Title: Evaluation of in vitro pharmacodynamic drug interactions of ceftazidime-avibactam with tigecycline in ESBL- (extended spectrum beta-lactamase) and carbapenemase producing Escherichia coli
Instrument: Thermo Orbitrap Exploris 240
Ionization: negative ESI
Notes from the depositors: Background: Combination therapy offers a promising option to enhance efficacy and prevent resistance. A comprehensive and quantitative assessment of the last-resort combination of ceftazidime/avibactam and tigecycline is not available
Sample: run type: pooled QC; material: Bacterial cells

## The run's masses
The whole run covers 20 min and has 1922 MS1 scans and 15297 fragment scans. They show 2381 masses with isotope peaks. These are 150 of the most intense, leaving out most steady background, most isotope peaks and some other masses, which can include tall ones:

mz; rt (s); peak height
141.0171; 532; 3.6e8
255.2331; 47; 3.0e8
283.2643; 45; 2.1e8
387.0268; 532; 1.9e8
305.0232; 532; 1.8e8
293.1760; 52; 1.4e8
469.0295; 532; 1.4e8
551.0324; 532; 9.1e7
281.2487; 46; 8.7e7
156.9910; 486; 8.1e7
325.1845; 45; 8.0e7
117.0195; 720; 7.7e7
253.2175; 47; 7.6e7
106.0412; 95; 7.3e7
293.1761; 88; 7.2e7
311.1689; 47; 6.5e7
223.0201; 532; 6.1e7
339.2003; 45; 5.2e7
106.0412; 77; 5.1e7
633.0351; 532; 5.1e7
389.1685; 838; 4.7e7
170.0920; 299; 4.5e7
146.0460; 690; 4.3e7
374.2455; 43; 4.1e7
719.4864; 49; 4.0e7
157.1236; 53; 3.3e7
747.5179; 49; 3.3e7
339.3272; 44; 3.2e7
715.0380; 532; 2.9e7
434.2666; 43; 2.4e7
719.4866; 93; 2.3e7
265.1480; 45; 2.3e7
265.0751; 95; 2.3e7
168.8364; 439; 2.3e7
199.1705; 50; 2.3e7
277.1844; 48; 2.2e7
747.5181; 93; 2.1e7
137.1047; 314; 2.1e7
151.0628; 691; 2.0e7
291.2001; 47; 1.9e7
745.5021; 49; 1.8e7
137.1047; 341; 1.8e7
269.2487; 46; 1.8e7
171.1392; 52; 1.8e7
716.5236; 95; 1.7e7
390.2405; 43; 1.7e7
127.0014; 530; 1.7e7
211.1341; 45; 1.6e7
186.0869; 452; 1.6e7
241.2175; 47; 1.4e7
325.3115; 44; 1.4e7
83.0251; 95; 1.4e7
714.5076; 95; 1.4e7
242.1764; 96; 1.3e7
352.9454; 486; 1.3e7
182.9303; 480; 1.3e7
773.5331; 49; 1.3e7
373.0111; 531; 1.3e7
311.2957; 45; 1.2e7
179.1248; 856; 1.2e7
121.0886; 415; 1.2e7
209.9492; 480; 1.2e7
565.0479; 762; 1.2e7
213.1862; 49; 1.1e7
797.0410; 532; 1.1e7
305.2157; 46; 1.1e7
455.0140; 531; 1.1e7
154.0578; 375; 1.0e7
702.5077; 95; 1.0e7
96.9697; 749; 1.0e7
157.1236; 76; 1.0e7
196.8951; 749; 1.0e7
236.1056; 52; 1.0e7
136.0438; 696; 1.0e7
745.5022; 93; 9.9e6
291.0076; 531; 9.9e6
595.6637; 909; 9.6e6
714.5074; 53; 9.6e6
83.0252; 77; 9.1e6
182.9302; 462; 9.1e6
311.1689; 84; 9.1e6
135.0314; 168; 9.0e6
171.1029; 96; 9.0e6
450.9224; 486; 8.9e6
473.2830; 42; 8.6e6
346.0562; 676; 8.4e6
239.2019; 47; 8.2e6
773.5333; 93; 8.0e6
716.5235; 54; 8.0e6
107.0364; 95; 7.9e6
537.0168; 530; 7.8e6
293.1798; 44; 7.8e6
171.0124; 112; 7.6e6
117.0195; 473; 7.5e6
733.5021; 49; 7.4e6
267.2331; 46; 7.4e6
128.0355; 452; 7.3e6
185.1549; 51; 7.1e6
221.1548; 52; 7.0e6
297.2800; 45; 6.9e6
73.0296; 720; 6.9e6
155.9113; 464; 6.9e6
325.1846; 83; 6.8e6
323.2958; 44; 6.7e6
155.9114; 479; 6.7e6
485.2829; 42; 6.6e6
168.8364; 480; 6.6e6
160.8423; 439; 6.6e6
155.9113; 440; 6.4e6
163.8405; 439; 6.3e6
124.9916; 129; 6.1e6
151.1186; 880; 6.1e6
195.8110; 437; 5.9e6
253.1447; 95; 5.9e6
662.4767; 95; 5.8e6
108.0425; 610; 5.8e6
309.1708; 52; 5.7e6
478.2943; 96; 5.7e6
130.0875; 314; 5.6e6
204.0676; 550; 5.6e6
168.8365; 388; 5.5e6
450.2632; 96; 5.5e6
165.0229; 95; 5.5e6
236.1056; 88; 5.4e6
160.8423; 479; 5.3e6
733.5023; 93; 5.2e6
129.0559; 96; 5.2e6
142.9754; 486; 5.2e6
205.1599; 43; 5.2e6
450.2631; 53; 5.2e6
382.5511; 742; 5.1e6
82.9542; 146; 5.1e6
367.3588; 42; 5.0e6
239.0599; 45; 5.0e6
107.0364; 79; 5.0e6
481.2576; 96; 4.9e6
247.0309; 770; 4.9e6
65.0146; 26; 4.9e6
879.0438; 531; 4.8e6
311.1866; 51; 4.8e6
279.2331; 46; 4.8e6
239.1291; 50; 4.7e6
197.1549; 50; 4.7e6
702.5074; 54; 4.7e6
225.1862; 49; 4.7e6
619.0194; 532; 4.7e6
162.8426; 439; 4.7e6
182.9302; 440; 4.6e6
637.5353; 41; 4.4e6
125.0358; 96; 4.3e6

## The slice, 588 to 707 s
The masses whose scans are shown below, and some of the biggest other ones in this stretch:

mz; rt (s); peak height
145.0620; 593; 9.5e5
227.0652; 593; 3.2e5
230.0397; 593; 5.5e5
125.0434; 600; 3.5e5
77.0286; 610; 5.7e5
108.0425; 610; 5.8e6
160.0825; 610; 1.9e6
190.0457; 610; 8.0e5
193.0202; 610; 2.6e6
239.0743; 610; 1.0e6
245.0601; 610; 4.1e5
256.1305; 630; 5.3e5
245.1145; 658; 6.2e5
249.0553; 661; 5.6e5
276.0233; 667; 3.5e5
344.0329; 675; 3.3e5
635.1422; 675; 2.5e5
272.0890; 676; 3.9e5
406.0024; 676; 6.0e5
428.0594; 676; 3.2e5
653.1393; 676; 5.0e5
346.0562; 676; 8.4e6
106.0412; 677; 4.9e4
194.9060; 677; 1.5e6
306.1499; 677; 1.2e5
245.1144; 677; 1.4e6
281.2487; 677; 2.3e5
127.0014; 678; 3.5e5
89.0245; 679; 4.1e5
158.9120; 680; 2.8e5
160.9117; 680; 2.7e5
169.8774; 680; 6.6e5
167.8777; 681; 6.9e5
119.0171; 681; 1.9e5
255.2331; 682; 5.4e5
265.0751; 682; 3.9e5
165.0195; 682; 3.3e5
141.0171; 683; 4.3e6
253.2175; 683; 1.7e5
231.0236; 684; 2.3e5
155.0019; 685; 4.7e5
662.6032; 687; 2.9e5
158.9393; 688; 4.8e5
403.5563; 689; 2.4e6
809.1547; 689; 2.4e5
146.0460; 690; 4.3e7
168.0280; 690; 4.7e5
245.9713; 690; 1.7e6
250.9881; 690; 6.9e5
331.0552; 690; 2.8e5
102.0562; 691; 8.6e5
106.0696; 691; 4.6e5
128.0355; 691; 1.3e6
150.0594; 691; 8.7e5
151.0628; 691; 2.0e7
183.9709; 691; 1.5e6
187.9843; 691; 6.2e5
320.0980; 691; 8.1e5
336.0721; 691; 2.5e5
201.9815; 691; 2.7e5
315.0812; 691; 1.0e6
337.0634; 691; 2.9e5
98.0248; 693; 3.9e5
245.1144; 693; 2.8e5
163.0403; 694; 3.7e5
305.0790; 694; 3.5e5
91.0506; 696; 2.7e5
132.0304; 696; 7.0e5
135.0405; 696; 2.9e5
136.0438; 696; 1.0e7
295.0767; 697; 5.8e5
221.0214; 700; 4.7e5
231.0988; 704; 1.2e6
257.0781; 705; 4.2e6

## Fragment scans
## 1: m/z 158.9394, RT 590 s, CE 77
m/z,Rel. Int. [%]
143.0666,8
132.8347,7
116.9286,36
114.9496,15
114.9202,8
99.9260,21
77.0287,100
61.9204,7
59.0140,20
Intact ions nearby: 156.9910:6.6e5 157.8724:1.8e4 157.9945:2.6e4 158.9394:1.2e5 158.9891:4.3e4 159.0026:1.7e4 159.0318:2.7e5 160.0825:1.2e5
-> Reads as inorganic or metal-containing ion. A better scan would help confirm this. The spectrum may be mixed.

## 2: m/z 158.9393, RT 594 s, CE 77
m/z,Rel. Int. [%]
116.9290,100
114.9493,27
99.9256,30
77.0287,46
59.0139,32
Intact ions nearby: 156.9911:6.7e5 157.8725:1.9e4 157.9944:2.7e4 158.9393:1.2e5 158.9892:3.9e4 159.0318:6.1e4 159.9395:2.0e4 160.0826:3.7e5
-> Reads as inorganic or metal-containing ion. The spectrum may be mixed.

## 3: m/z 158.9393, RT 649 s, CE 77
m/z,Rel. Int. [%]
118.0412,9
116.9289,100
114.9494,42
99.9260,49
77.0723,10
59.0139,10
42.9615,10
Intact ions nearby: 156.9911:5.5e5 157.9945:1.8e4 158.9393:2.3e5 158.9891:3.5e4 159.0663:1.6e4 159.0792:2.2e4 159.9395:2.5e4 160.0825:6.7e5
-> Reads as inorganic or metal-containing ion.

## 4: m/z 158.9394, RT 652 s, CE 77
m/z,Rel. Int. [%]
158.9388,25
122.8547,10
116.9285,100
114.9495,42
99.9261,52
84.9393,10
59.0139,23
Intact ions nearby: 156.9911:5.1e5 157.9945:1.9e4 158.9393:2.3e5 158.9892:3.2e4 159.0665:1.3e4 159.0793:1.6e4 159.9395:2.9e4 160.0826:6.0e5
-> Reads as inorganic or metal-containing ion.

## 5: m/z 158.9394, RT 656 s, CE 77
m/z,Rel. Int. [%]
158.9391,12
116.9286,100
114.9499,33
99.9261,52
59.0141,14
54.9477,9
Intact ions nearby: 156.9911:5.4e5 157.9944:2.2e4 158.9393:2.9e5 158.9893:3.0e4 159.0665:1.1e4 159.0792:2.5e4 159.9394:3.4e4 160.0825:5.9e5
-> Reads as inorganic or metal-containing ion.

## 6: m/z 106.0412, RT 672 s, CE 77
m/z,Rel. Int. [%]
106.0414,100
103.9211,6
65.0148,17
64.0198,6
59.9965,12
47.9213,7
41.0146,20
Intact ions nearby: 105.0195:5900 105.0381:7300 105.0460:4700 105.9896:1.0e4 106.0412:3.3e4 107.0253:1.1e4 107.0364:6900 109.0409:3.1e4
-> C5H4N3-; most likely C5H5N3 as [M-H]-. No structure assigned.
Chance of each structure for C5H5N3 [M-H]-:
10% 5-ethynyl-1H-imidazol-2-amine, C#Cc1cnc(N)[nH]1
4% CC(CC#N)=NC#N (in silico)
86% other
Peak assignments:
64.0198 = C4H2N- (CH2N2 lost)
65.0148 = C3HN2- (C2H3N lost)
106.0414 = C5H4N3- (precursor)

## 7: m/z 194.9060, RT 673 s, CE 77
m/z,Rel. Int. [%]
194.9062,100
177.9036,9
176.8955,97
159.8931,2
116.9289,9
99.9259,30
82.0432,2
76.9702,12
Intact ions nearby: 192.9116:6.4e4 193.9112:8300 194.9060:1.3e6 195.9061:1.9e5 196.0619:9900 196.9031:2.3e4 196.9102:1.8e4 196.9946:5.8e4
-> Reads as inorganic or metal-containing ion.

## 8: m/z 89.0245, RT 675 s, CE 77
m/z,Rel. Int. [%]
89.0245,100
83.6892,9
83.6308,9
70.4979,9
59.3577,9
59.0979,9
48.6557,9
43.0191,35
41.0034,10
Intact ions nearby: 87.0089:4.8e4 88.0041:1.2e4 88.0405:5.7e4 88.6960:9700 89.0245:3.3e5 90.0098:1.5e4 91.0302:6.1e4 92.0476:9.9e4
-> Ion formula C3H5O3-; adduct and structure open.

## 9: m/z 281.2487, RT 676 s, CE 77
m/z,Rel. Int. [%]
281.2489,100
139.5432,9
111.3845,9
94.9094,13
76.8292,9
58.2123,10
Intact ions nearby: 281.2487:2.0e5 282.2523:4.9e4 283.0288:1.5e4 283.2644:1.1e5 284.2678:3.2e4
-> Ion formula C18H33O2-; adduct and structure open. A better scan would help confirm this.

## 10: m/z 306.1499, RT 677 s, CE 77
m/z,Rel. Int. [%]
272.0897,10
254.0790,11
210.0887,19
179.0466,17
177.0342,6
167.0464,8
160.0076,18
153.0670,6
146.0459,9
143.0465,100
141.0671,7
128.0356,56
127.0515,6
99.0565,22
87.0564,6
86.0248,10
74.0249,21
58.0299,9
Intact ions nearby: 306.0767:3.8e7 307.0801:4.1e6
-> Ranked ion formulas (unconfirmed): C12H24N3O4S-, score 0.11. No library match. The spectrum may be mixed.

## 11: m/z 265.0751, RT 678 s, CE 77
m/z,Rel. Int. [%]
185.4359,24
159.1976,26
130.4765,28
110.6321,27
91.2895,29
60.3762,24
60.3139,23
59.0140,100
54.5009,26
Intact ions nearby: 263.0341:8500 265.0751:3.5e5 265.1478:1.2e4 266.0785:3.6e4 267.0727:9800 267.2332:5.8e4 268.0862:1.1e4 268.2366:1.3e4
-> Ion formula C10H17O6S-; adduct and structure open. A better scan would help confirm this. Much of the strong signal is not assigned to this ion.

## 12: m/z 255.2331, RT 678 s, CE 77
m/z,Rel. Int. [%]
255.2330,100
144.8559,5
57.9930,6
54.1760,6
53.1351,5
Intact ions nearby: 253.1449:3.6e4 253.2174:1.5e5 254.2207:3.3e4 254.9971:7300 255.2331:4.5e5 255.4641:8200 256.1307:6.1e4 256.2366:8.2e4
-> Ion formula C16H31O2-; adduct and structure open. A better scan would help confirm this.

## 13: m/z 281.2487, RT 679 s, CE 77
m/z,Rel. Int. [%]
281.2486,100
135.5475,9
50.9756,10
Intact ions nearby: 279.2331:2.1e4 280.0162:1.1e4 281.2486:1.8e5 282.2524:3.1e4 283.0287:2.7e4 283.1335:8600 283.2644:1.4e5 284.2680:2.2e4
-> Ion formula C18H33O2-; adduct and structure open. A better scan would help confirm this.

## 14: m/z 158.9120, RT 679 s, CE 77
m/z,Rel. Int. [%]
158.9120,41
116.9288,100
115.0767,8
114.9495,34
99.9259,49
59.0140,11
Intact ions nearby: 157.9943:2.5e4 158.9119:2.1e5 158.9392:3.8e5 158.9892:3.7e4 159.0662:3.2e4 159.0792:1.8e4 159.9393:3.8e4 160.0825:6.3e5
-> Reads as inorganic or metal-containing ion. The spectrum may be mixed.

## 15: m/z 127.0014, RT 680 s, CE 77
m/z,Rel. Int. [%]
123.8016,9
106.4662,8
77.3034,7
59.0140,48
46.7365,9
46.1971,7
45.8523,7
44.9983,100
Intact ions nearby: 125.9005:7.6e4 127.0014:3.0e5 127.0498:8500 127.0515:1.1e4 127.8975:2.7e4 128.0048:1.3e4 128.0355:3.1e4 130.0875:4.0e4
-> Reads as salt cluster ion (C3H4O4Na-).

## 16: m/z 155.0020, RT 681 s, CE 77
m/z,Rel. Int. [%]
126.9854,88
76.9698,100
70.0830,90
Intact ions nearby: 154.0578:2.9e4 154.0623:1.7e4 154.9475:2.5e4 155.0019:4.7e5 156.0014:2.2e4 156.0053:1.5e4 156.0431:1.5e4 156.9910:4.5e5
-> Best ion formula, uncertain: C3H7O5S-.

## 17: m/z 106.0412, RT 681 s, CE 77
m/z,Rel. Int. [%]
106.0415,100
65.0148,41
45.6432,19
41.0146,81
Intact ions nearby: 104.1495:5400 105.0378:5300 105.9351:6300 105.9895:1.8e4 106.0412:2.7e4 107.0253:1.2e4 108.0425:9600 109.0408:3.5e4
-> C5H4N3-; most likely C5H5N3 as [M-H]-. No structure assigned.
Chance of each structure for C5H5N3 [M-H]-:
10% 5-ethynyl-1H-imidazol-2-amine, C#Cc1cnc(N)[nH]1
4% CC(CC#N)=NC#N (in silico)
86% other
Peak assignments:
65.0148 = C3HN2- (C2H3N lost)
106.0415 = C5H4N3- (precursor)

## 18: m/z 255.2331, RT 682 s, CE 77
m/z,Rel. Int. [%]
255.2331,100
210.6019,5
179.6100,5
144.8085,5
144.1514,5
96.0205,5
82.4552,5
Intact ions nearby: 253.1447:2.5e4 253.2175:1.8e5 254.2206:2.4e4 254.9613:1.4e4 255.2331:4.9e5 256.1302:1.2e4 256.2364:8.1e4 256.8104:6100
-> Best ion formula, uncertain: C16H31O2-. A better scan would help confirm this.

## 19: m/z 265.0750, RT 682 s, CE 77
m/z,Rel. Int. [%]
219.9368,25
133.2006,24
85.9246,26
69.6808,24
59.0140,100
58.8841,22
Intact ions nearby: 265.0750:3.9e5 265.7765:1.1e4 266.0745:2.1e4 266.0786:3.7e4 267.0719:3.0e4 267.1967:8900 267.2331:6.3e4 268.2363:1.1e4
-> Best ion formula, uncertain: C10H17O6S-. A better scan would help confirm this. Much of the strong signal is not assigned to this ion.

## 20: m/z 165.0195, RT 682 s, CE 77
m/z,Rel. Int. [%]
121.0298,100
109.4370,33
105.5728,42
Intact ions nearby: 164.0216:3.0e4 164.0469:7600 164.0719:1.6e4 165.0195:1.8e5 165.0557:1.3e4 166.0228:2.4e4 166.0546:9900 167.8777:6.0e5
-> C8H5O4-; most likely C8H6O4 as [M-H]-. No structure assigned. A better scan would help confirm this.
Peak assignments:
121.0298 = C7H5O2- (CO2 lost)

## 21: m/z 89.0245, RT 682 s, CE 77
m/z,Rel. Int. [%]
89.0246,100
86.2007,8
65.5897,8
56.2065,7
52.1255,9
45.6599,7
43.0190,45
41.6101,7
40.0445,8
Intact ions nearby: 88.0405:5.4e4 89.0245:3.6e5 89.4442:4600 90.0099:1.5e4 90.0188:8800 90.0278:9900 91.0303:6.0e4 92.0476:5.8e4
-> Ion formula C3H5O3-; adduct and structure open. A better scan would help confirm this.

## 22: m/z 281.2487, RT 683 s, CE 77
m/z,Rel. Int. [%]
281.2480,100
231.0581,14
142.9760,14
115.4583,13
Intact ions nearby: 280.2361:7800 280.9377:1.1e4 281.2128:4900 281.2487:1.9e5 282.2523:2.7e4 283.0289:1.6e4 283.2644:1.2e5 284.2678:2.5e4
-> Best ion formula, uncertain: C18H33O2-. A better scan would help confirm this.

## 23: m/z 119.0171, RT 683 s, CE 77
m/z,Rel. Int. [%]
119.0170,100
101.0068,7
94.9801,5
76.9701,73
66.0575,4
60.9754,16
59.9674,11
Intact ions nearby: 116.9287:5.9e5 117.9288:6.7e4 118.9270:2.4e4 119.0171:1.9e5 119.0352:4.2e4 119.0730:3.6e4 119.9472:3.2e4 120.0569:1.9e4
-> Best ion formula, uncertain: C4H7O2S-.
Peak assignments:
60.9754 = CHOS- (C3H6O lost)
76.9701 = CHO2S- (C3H6 lost)
101.0068 = C4H5OS- (H2O lost)
119.0170 = C4H7O2S- (precursor)

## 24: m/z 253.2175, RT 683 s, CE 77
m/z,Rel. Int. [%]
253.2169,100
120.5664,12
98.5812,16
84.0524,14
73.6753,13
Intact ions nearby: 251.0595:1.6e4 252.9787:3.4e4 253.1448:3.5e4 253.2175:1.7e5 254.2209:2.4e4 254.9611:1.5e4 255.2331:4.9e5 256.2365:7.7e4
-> Ion formula C16H29O2-; adduct and structure open. A better scan would help confirm this.

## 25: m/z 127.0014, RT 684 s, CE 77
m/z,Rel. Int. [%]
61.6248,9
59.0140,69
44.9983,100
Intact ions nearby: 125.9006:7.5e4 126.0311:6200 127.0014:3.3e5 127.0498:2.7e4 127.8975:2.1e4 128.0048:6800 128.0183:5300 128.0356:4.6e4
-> Reads as salt cluster ion (C3H4O4Na-).

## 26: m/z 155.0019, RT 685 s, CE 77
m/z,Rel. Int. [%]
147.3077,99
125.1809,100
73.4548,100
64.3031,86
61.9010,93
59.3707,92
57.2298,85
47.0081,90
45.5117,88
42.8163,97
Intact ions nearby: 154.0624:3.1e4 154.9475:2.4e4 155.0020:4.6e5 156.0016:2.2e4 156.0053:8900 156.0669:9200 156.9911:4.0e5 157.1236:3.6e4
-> Best ion formula, uncertain: C3H7O5S-. A better scan would help confirm this. Much of the strong signal is not assigned to this ion.

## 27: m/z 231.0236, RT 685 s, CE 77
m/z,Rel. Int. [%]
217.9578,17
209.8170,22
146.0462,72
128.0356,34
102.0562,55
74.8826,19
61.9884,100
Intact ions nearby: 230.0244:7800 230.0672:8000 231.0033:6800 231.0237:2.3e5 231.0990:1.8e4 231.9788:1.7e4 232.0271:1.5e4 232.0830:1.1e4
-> No formula scored well. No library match.

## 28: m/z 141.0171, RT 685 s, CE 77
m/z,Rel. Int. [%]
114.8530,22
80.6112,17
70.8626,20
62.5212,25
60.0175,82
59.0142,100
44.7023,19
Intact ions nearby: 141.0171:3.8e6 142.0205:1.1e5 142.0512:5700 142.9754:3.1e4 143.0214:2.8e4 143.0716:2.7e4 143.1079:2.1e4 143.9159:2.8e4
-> Best ion formula, uncertain: C4H6NaO4-. Another ion of the same compound would help confirm this. Much of the strong signal is not assigned to this ion.

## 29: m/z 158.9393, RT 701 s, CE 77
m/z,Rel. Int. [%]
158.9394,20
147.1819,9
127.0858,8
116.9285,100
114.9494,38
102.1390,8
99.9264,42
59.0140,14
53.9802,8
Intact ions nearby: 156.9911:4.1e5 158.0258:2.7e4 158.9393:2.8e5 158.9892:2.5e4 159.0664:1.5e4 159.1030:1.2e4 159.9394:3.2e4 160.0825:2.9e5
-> Reads as inorganic or metal-containing ion.

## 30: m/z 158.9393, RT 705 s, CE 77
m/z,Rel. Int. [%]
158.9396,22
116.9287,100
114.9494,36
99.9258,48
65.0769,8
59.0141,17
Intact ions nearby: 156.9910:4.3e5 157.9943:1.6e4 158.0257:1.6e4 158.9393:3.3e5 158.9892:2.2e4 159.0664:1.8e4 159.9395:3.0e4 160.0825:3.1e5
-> Reads as inorganic or metal-containing ion.

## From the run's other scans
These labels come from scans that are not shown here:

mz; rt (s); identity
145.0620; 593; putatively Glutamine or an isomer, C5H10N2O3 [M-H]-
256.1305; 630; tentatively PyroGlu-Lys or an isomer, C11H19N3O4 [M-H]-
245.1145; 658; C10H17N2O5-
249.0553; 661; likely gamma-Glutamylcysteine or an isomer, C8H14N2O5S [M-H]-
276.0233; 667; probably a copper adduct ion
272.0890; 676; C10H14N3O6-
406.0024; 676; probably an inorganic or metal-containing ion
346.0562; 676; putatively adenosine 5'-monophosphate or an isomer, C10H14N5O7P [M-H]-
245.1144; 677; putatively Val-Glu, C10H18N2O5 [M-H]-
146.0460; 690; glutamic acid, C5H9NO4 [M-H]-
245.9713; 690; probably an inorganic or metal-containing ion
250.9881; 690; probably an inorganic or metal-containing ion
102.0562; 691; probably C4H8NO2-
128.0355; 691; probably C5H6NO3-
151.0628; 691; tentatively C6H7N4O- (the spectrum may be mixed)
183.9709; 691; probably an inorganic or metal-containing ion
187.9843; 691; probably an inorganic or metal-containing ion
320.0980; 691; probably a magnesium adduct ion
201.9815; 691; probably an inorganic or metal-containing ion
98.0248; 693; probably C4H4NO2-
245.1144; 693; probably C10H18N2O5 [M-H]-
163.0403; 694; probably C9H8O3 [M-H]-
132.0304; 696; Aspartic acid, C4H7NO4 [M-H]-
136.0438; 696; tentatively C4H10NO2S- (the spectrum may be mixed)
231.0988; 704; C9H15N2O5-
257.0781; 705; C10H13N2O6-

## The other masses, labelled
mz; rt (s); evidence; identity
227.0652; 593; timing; probably [M-H+CH3COONa]- of the molecule that gives 145.0620 (putatively Glutamine or an isomer)
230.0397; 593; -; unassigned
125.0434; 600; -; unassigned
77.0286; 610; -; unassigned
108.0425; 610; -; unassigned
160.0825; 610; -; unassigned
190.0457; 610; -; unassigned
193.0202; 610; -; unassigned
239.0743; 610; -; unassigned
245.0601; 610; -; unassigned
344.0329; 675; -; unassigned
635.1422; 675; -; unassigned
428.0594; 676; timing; probably [M-H+CH3COONa]- of the molecule that gives 346.0562 (putatively adenosine 5'-monophosphate or an isomer)
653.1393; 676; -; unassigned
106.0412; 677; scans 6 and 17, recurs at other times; probably C5H5N3 [M-H]- (perhaps background, or a peak's tail)
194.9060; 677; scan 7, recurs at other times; probably an inorganic or metal-containing ion (perhaps background, or a peak's tail)
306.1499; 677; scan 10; unassigned
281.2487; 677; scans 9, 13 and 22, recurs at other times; probably C18H33O2- (perhaps background, or a peak's tail)
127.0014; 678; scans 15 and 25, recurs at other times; probably a salt cluster ion (perhaps background, or a peak's tail)
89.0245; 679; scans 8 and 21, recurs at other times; probably C3H5O3- (perhaps background, or a peak's tail)
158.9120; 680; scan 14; probably an inorganic or metal-containing ion
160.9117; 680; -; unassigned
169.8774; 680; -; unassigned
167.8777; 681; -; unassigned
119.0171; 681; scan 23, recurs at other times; tentatively C4H7O2S- (perhaps background, or a peak's tail)
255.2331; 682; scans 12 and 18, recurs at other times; probably C16H31O2- (perhaps background, or a peak's tail)
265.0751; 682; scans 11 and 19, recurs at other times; probably C10H17O6S- (the spectrum may be mixed) (perhaps background, or a peak's tail)
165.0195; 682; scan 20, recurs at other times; probably C8H6O4 [M-H]- (perhaps background, or a peak's tail)
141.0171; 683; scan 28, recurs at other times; tentatively C4H6NaO4- (the spectrum may be mixed) (perhaps background, or a peak's tail)
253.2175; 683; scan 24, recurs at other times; probably C16H29O2- (perhaps background, or a peak's tail)
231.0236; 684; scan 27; unassigned
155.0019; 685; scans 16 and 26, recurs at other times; tentatively C3H7O5S- (perhaps background, or a peak's tail)
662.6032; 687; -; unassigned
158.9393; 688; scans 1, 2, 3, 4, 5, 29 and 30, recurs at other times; probably an inorganic or metal-containing ion (perhaps background, or a peak's tail)
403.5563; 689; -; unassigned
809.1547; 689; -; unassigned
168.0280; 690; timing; probably [M+Na-2H]- of the molecule that gives 146.0460 (glutamic acid)
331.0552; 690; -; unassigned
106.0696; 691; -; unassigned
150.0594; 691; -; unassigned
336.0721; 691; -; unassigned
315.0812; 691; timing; probably [2M+Na-2H]- of the molecule that gives 146.0460 (glutamic acid)
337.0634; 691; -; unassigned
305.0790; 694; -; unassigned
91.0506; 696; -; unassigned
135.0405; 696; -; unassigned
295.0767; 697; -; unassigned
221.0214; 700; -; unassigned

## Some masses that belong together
- At 593 s, 2 masses probably come from one molecule, putatively Glutamine or an isomer (C5H10N2O3): 145.0620 [M-H]- and 227.0652 [M-H+CH3COONa]-.
- At 676 s, 2 masses probably come from one molecule, putatively adenosine 5'-monophosphate or an isomer (C10H14N5O7P): 346.0562 [M-H]- and 428.0594 [M-H+CH3COONa]-.
- At 690 s, 3 masses probably come from one molecule, glutamic acid (C5H9NO4): 146.0460 [M-H]-, 168.0280 [M+Na-2H]- and 315.0812 [2M+Na-2H]-.